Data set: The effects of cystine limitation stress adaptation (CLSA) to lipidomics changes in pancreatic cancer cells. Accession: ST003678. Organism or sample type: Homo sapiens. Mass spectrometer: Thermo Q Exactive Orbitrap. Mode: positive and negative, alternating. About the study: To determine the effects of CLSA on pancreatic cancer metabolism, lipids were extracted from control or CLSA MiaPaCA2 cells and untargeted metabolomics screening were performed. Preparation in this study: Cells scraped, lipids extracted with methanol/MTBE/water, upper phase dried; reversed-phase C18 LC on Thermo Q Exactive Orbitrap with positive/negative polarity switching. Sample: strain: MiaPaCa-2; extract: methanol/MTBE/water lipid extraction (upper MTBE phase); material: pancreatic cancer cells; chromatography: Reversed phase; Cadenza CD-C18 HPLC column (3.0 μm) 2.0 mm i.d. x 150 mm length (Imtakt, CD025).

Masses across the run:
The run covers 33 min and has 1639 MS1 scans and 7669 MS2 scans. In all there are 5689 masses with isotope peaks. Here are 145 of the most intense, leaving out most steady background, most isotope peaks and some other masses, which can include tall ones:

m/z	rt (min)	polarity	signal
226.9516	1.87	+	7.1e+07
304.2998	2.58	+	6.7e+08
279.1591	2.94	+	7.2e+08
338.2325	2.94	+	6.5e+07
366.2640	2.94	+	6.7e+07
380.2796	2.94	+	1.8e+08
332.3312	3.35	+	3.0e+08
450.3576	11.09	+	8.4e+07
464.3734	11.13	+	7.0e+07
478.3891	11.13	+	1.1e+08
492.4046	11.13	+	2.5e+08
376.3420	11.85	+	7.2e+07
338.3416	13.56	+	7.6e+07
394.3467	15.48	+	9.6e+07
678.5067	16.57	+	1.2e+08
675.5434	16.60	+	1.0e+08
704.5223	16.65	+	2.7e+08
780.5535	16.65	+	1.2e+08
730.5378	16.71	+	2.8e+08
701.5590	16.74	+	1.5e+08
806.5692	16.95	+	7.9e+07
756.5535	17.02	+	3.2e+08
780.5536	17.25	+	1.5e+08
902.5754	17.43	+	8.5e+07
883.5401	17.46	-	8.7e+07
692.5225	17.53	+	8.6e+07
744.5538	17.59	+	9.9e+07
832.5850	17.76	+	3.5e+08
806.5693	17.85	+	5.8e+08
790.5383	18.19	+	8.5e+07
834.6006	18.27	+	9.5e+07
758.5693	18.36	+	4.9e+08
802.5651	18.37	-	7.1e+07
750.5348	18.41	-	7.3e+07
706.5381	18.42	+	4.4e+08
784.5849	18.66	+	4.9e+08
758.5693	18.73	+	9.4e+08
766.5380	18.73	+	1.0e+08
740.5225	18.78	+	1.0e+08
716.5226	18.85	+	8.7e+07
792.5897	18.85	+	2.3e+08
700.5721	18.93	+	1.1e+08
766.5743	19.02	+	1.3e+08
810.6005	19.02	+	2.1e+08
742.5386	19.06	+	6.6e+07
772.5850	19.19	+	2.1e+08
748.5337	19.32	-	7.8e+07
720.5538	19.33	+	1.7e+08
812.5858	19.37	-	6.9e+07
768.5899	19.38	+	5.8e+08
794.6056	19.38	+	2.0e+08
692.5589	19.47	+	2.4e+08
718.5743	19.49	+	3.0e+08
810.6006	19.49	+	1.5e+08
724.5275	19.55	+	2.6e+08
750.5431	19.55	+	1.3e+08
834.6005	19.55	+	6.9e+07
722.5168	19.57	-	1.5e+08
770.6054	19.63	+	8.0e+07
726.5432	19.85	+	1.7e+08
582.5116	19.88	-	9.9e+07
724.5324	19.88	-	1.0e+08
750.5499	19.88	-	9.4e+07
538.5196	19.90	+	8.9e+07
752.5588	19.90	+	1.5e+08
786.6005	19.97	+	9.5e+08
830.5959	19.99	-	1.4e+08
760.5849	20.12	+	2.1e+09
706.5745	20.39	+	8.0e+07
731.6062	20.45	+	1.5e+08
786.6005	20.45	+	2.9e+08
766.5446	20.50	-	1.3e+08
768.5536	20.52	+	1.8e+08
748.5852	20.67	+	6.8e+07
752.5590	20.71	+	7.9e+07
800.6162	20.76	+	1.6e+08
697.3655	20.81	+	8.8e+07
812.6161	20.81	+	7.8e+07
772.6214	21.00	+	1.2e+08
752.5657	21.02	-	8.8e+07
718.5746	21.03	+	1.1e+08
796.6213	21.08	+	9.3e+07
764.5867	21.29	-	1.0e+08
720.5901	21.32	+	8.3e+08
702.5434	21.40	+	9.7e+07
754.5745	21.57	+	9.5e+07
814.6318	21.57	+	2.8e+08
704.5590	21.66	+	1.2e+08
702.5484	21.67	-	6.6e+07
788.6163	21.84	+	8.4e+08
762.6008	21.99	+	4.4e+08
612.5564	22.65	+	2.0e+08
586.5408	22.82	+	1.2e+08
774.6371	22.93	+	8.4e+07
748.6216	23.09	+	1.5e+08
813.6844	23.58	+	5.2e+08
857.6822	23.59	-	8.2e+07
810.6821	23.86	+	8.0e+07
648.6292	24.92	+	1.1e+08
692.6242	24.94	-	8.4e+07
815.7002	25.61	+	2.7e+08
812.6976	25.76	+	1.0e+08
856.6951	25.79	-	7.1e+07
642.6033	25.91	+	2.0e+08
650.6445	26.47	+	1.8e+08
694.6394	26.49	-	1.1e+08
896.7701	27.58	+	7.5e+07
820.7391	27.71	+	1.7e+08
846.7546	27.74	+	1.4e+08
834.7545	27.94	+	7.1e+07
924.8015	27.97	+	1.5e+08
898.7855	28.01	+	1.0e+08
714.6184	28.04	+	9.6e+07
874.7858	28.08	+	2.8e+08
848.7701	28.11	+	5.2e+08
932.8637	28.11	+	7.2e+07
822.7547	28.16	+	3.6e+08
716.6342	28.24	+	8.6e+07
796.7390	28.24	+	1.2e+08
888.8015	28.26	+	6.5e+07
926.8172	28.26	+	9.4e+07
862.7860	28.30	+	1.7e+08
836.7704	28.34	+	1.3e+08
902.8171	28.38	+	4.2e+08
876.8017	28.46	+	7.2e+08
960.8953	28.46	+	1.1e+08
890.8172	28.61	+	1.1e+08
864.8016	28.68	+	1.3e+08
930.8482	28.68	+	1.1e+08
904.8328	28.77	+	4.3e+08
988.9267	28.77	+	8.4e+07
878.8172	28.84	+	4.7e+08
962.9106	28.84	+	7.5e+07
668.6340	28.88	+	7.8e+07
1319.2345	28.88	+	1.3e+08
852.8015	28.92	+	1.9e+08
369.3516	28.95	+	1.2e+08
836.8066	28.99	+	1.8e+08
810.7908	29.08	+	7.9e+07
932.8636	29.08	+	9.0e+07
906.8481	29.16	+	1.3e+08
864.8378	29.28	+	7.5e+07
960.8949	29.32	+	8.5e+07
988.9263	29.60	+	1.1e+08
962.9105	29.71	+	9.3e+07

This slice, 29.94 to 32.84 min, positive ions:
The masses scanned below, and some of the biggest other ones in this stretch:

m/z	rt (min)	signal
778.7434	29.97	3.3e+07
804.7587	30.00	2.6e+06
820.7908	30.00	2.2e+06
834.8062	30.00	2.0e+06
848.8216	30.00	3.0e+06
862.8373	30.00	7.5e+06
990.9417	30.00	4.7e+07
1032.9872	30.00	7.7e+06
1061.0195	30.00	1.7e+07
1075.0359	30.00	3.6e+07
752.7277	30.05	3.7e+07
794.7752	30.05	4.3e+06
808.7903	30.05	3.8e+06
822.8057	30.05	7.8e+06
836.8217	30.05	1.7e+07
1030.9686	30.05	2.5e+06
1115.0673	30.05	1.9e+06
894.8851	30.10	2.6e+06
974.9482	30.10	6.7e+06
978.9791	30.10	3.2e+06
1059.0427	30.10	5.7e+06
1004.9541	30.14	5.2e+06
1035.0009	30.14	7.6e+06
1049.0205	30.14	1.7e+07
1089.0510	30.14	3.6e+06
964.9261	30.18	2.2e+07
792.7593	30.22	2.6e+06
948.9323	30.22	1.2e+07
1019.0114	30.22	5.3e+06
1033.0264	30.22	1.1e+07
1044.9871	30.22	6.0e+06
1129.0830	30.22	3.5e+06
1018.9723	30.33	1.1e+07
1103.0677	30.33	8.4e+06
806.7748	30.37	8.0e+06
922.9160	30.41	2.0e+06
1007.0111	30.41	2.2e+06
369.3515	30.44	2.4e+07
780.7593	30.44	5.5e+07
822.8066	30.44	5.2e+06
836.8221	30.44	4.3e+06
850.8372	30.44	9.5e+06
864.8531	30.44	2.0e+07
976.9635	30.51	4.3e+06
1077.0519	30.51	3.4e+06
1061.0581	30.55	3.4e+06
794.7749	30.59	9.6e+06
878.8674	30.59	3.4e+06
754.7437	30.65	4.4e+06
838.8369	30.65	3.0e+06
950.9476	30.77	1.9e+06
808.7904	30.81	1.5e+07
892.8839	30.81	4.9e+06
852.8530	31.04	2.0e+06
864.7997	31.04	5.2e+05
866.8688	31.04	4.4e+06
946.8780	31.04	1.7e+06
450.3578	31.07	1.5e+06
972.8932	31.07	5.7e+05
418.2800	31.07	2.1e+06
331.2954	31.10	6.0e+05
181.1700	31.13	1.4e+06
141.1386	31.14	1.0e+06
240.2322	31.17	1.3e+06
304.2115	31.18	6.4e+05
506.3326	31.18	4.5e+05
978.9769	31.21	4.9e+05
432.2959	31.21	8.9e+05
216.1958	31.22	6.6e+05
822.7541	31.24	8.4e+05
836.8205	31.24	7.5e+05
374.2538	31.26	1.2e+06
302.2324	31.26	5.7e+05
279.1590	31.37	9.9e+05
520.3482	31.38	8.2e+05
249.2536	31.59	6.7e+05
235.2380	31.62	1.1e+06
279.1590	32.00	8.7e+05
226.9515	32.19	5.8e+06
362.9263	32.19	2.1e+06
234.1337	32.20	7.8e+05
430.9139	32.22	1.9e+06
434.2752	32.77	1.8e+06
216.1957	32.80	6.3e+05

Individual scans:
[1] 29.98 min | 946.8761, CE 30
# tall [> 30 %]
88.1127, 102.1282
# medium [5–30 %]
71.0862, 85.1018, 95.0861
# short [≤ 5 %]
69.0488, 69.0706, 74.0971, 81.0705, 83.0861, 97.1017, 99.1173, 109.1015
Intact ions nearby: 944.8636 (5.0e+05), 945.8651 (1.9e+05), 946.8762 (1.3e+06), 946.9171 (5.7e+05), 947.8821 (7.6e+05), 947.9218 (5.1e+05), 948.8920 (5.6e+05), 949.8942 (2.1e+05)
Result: Fragments: 85.1018 C6H13+, 71.0862 C5H11+. Tentative composition C60H116NO6+.

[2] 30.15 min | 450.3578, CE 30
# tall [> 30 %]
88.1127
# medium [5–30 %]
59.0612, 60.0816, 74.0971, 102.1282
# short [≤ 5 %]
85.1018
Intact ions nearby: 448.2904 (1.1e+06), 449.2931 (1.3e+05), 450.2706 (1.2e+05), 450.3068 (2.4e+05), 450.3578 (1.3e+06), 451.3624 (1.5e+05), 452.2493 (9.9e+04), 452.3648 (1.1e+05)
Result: Fragments: 102.1282 C6H16N+, 88.1127 C5H14N+, 74.0971 C4H12N+, 60.0816 C3H10N+. Precursor ion composition C27H48NO4+; no structure assigned.

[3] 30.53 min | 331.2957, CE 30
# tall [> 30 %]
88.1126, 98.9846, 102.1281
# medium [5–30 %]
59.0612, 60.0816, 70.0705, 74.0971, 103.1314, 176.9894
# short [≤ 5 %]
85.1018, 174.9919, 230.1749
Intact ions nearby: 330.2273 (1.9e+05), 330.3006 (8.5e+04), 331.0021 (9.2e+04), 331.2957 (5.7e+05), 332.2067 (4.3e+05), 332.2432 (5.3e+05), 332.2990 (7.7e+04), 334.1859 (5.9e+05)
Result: Small ions: 102.1281 C6H16N+, 88.1126 C5H14N+, 74.0971 C4H12N+, 60.0816 C3H10N+, 59.0612 C2H7N2+. Formula: undetermined. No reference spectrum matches.

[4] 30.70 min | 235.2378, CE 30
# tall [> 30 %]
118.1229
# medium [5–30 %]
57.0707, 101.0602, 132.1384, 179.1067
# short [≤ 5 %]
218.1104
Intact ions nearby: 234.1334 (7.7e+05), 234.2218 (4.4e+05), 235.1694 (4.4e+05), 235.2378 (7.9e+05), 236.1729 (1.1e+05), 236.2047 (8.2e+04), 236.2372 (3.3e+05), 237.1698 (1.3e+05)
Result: Composition C12H31N2O2+; not identified further. A better scan would help confirm this.

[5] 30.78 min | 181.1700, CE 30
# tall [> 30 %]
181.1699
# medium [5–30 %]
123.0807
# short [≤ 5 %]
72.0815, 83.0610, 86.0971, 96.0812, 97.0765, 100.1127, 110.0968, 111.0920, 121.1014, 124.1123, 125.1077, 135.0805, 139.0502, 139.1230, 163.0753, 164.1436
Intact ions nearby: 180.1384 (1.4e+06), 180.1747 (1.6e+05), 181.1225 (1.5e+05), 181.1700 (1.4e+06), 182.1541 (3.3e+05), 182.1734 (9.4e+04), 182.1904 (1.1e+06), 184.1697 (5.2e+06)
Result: Neutral losses: C3H6 to 139.1230, C4H8 to 125.1077. Tentative composition C11H21N2+. This spectrum alone may not be enough to confirm it.

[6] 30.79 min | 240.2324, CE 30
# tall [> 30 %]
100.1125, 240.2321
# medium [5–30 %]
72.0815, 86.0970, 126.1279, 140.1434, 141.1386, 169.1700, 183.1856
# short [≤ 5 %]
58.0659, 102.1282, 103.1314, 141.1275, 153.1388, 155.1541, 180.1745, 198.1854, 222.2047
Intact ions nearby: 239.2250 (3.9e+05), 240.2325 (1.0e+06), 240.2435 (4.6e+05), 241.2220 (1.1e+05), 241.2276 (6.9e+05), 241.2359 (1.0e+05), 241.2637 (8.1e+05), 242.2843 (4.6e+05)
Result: Fragment formulas: 140.1434 C9H18N+, 100.1125 C6H14N+, 86.0970 C5H12N+, 72.0815 C4H10N+. C15H30NO+; most likely C15H29NO as [M+H]+. No structure assigned.

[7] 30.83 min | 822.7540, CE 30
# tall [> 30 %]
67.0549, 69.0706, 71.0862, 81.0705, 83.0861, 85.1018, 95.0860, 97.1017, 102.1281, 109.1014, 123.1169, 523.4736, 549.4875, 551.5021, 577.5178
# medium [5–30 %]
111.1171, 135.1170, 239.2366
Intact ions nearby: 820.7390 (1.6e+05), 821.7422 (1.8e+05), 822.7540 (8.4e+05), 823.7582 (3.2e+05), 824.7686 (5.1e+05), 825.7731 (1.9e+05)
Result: Composition C51H100NO6+; not identified further. Class: Glycerolipids.

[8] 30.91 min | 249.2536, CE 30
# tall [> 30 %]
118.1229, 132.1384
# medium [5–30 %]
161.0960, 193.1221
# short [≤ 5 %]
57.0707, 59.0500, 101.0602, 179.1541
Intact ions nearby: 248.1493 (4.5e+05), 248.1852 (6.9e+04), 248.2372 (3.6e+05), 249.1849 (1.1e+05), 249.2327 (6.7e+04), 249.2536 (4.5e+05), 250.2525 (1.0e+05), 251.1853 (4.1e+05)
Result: Small ions: 132.1384 C7H18NO+, 118.1229 C6H16NO+. Formula: undetermined. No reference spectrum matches.

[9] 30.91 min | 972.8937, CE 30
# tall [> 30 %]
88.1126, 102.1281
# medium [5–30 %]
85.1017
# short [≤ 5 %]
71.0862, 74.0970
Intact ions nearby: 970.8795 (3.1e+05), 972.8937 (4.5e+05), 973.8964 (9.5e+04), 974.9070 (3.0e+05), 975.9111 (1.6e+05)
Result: Small ions: 102.1281 C6H16N+, 88.1126 C5H14N+, 85.1017 C6H13+. Formula: undetermined. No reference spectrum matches.

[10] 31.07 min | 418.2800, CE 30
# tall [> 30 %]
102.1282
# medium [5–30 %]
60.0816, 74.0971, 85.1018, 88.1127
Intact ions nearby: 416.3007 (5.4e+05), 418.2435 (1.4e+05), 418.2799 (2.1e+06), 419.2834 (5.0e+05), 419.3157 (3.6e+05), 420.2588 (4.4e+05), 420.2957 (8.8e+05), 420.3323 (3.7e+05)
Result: Small ions: 102.1282 C6H16N+, 88.1127 C5H14N+, 85.1018 C6H13+, 74.0971 C4H12N+, 60.0816 C3H10N+. Candidate ion formulas, none certain: C21H40NO7+ 0.89. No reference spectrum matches.

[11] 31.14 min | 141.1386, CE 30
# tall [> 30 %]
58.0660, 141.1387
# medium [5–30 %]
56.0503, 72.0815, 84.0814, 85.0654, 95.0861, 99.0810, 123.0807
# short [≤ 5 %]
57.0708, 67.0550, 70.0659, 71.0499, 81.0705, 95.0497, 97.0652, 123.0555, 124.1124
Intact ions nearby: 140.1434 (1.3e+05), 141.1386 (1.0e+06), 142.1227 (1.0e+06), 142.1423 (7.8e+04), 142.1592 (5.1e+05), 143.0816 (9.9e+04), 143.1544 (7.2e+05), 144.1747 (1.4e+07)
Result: Assigned ions: 95.0861 C7H11+, 84.0814 C5H10N+, 81.0705 C6H9+, 72.0815 C4H10N+, 58.0660 C3H8N+, 56.0503 C3H6N+. Composition C8H17N2+; not identified further.

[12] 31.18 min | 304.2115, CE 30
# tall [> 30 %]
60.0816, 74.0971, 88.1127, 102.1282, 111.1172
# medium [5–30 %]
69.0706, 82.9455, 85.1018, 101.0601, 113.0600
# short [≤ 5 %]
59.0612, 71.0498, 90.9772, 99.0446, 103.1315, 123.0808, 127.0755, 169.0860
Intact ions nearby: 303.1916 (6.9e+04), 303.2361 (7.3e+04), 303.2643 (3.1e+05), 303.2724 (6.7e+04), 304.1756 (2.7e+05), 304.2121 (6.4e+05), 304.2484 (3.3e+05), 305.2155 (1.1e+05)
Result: Candidate ion formulas, none certain: C15H30NO5+ 0.85. Under C15H30NO5+: peaks explained: 111.1172 C8H15+, 102.1282 C6H16N+, 88.1127 C5H14N+. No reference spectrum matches.

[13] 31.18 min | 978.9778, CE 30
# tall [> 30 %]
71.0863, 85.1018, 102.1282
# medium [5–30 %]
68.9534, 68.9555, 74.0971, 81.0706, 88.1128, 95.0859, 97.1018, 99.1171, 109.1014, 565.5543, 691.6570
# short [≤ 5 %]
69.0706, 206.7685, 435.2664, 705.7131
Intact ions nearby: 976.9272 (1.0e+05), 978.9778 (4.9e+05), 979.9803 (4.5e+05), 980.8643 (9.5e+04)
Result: Small ions: 102.1282 C6H16N+, 95.0859 C7H11+, 88.1128 C5H14N+, 85.1018 C6H13+, 71.0863 C5H11+. Formula: undetermined. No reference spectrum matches.

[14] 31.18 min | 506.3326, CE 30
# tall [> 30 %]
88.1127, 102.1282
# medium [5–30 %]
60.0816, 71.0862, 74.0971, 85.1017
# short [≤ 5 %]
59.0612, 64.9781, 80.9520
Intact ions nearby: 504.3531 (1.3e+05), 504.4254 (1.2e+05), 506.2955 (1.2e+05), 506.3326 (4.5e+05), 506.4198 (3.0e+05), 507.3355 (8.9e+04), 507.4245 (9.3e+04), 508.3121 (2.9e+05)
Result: Candidate ion formulas, none certain: C25H48NO9+ 0.73. Under C25H48NO9+: assigned product ions: 85.1017 C6H13+, 71.0862 C5H11+. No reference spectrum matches.

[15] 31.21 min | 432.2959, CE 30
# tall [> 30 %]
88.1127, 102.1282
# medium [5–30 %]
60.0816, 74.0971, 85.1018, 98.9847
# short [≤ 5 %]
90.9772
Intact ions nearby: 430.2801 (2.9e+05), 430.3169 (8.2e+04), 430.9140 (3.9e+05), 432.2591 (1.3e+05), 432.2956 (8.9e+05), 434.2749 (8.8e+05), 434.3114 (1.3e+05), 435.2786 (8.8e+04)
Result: Tentative composition C22H42NO7+.

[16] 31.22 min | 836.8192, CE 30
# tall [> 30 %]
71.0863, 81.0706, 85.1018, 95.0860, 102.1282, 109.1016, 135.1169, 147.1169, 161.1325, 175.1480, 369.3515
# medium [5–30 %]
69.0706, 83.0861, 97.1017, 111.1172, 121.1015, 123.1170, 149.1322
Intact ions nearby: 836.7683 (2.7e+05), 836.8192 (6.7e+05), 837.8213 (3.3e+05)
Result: Fragments: 369.3515 C27H45+, 95.0860 C7H11+. Composition C57H106NO2+; not identified further. Class: Steroids and steroid derivatives.

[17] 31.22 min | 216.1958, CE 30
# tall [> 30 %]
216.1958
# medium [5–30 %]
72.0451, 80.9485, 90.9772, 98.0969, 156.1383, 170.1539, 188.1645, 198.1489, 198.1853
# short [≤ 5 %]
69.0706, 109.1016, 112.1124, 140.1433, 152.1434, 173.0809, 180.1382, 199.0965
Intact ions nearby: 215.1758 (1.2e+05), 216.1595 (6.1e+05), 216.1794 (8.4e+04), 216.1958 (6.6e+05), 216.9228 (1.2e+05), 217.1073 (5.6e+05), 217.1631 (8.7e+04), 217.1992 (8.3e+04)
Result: Neutral losses: H2O to 198.1853, C2H4 to 188.1645, C2H6O to 170.1539. Fragments: 198.1853 C12H24NO+, 188.1645 C10H22NO2+, 170.1539 C10H20NO+. C12H26NO2+; most likely C12H25NO2 as [M+H]+. No structure assigned. The spectrum may be mixed.

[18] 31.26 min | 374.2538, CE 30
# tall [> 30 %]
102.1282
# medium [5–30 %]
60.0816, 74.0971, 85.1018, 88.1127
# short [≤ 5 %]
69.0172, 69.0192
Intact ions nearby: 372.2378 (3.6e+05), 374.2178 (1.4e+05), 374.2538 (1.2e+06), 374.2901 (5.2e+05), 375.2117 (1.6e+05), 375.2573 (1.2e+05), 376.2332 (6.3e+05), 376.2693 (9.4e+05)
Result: Assigned product ions: 102.1282 C6H16N+, 88.1127 C5H14N+, 74.0971 C4H12N+. Tentative composition C19H36NO6+.

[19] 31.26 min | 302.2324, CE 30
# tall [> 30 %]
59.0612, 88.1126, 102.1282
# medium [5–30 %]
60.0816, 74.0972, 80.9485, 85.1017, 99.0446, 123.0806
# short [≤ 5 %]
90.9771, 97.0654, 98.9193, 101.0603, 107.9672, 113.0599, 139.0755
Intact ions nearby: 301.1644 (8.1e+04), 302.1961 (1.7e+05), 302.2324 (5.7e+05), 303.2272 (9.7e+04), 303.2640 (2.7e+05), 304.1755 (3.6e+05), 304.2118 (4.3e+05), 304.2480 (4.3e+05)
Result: Assigned ions: 123.0806 C8H11O+, 99.0446 C5H7O2+, 85.1017 C6H13+. Tentative composition C16H32NO4+.

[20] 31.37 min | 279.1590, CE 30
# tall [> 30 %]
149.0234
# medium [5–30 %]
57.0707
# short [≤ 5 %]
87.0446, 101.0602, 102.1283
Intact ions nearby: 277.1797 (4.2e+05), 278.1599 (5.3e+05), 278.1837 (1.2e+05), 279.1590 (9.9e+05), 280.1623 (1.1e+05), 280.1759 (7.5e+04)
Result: Fragments: 149.0234 C8H5O3+, 57.0707 C4H9+. C16H23O4+; most likely C16H22O4 as [M+H]+. No structure assigned. Class: Benzene and substituted derivatives.

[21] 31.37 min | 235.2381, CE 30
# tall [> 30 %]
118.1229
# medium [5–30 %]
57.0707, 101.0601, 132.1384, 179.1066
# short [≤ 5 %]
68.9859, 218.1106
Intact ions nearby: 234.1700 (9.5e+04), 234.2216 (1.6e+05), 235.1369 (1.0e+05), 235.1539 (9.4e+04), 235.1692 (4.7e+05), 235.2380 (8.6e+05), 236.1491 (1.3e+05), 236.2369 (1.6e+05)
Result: Assigned ions: 132.1384 C7H18NO+, 118.1229 C6H16NO+, 101.0601 C5H9O2+, 57.0707 C4H9+. Composition C12H31N2O2+; not identified further.

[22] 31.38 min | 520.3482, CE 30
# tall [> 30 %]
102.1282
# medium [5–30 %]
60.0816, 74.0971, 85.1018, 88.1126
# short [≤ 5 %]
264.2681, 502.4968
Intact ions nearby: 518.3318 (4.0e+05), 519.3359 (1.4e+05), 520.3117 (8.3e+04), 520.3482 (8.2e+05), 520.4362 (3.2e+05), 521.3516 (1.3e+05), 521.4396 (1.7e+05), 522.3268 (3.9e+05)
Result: Candidate ion formulas, none certain: C26H50NO9+ 0.82. Under C26H50NO9+: assigned product ions: 102.1282 C6H16N+, 88.1126 C5H14N+. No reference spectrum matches.

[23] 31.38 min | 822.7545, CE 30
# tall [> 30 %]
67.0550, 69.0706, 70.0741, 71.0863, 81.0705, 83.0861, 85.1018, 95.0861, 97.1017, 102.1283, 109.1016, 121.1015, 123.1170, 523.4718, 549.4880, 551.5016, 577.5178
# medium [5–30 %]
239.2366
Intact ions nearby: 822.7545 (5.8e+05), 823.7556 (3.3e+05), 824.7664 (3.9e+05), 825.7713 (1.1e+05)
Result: Assigned product ions: 549.4880 C35H65O4+, 95.0861 C7H11+, 71.0863 C5H11+. Composition C51H100NO6+; not identified further. Class: Glycerolipids.

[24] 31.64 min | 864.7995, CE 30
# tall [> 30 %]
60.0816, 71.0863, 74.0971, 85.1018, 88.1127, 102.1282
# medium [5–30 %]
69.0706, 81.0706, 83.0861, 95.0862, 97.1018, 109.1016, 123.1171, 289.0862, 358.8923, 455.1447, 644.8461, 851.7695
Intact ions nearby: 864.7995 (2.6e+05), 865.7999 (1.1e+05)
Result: Composition C54H106NO6+; not identified further. Class: Glycerolipids.

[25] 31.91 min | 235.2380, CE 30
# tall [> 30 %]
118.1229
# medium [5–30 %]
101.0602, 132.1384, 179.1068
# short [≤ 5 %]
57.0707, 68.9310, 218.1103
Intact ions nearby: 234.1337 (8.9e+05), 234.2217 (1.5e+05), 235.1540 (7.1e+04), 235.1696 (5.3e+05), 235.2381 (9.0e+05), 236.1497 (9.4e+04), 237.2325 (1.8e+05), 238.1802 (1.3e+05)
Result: Fragment formulas: 132.1384 C7H18NO+, 118.1229 C6H16NO+, 101.0602 C5H9O2+, 57.0707 C4H9+. Composition C12H31N2O2+; not identified further.

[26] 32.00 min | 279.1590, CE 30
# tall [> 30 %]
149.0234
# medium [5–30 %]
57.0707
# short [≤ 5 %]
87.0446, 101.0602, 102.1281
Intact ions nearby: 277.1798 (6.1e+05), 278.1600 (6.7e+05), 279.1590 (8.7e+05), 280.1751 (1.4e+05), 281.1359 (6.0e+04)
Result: C16H23O4+; most likely C16H22O4 as [M+H]+. No structure assigned. Class: Benzene and substituted derivatives.

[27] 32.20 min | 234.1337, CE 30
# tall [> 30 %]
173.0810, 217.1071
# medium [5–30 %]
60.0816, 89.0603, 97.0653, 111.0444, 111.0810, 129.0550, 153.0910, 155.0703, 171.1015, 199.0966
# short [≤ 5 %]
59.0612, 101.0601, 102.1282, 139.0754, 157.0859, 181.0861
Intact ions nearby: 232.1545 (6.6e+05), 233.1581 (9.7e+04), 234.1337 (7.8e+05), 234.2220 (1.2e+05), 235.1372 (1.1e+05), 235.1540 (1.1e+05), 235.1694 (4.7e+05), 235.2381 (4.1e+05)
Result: Fragment formulas: 217.1071 C10H17O5+, 199.0966 C10H15O4+, 173.0810 C8H13O4+, 155.0703 C8H11O3+, 111.0444 C6H7O2+, 97.0653 C6H9O+. Composition C10H20NO5+; not identified further.

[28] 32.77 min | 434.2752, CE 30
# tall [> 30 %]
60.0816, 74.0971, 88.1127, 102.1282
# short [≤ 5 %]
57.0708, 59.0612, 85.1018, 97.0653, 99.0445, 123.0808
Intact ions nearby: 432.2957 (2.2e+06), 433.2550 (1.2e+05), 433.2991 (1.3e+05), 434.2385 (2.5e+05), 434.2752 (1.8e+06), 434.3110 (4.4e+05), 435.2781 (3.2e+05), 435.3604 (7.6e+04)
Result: Fragments: 99.0445 C5H7O2+, 57.0708 C4H9+. The ion is best explained as C21H40NO8+.

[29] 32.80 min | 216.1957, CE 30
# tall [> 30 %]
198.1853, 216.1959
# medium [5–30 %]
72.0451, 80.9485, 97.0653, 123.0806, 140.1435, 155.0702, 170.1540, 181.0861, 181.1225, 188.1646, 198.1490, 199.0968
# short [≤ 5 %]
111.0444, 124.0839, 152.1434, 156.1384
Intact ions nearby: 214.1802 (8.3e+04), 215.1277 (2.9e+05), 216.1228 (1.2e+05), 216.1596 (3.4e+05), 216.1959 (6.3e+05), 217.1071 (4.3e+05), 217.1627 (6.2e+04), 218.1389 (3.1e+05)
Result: Fragments: 198.1853 C12H24NO+, 188.1646 C10H22NO2+, 140.1435 C9H18N+. C12H26NO2+; most likely C12H25NO2 as [M+H]+. No structure assigned.

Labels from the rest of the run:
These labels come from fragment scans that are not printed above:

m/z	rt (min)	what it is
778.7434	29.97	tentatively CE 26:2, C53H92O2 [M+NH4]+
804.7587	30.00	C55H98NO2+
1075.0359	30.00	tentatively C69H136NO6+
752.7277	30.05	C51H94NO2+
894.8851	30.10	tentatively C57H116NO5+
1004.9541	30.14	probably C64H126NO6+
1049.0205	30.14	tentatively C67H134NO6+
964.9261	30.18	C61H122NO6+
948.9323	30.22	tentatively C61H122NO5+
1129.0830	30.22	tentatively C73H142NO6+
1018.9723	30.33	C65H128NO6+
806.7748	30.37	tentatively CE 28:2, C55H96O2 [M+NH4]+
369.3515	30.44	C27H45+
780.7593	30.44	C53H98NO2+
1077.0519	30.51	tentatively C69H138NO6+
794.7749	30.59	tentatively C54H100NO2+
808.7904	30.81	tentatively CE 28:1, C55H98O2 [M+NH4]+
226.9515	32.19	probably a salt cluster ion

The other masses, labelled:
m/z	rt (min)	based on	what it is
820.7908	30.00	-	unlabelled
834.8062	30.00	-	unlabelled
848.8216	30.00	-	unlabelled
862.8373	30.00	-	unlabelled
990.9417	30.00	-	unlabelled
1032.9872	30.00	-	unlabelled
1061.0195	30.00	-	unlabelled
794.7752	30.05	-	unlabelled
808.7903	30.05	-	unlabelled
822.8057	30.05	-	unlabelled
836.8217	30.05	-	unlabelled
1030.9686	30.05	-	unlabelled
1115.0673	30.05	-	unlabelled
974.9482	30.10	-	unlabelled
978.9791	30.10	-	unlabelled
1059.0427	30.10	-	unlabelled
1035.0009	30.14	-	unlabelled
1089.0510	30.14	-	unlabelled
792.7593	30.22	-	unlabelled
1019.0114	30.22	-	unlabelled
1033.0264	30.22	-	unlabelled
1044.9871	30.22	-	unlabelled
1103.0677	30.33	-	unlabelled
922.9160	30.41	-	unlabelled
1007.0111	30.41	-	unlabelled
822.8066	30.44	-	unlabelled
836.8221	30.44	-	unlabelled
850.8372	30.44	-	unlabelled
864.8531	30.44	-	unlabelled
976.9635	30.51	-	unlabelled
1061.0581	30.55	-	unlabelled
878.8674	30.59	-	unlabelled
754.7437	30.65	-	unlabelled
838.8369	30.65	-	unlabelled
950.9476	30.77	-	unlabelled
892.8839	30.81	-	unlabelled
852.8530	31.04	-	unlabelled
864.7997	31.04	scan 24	C54H106NO6+
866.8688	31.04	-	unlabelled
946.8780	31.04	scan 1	tentatively C60H116NO6+
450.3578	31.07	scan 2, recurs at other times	C27H48NO4+ (perhaps background, or a peak's tail)
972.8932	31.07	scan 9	unlabelled
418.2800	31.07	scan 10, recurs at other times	unlabelled (perhaps background, or a peak's tail)
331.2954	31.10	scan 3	unlabelled
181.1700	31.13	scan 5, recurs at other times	tentatively C11H21N2+ (perhaps background, or a peak's tail)
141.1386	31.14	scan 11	C8H17N2+
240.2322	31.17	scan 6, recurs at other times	probably C15H29NO [M+H]+ (perhaps background, or a peak's tail)
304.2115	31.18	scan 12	unlabelled
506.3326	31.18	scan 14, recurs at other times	unlabelled (perhaps background, or a peak's tail)
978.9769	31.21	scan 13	unlabelled
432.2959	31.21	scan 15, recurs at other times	tentatively C22H42NO7+ (perhaps background, or a peak's tail)
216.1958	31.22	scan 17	probably C12H25NO2 [M+H]+ (the spectrum may be mixed)
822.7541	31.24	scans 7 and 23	C51H100NO6+
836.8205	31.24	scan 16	C57H106NO2+
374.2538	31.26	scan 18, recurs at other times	tentatively C19H36NO6+ (perhaps background, or a peak's tail)
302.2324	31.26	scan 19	tentatively C16H32NO4+
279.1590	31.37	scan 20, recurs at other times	probably C16H22O4 [M+H]+ (perhaps background, or a peak's tail)
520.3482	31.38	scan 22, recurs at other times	unlabelled (perhaps background, or a peak's tail)
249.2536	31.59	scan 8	unlabelled
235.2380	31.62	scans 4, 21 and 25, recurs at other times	probably C12H31N2O2+ (perhaps background, or a peak's tail)
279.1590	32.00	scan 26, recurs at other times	probably C16H22O4 [M+H]+ (perhaps background, or a peak's tail)
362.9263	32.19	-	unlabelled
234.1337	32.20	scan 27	C10H20NO5+
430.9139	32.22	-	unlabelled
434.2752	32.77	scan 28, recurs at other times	C21H40NO8+ (perhaps background, or a peak's tail)
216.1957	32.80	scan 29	probably C12H25NO2 [M+H]+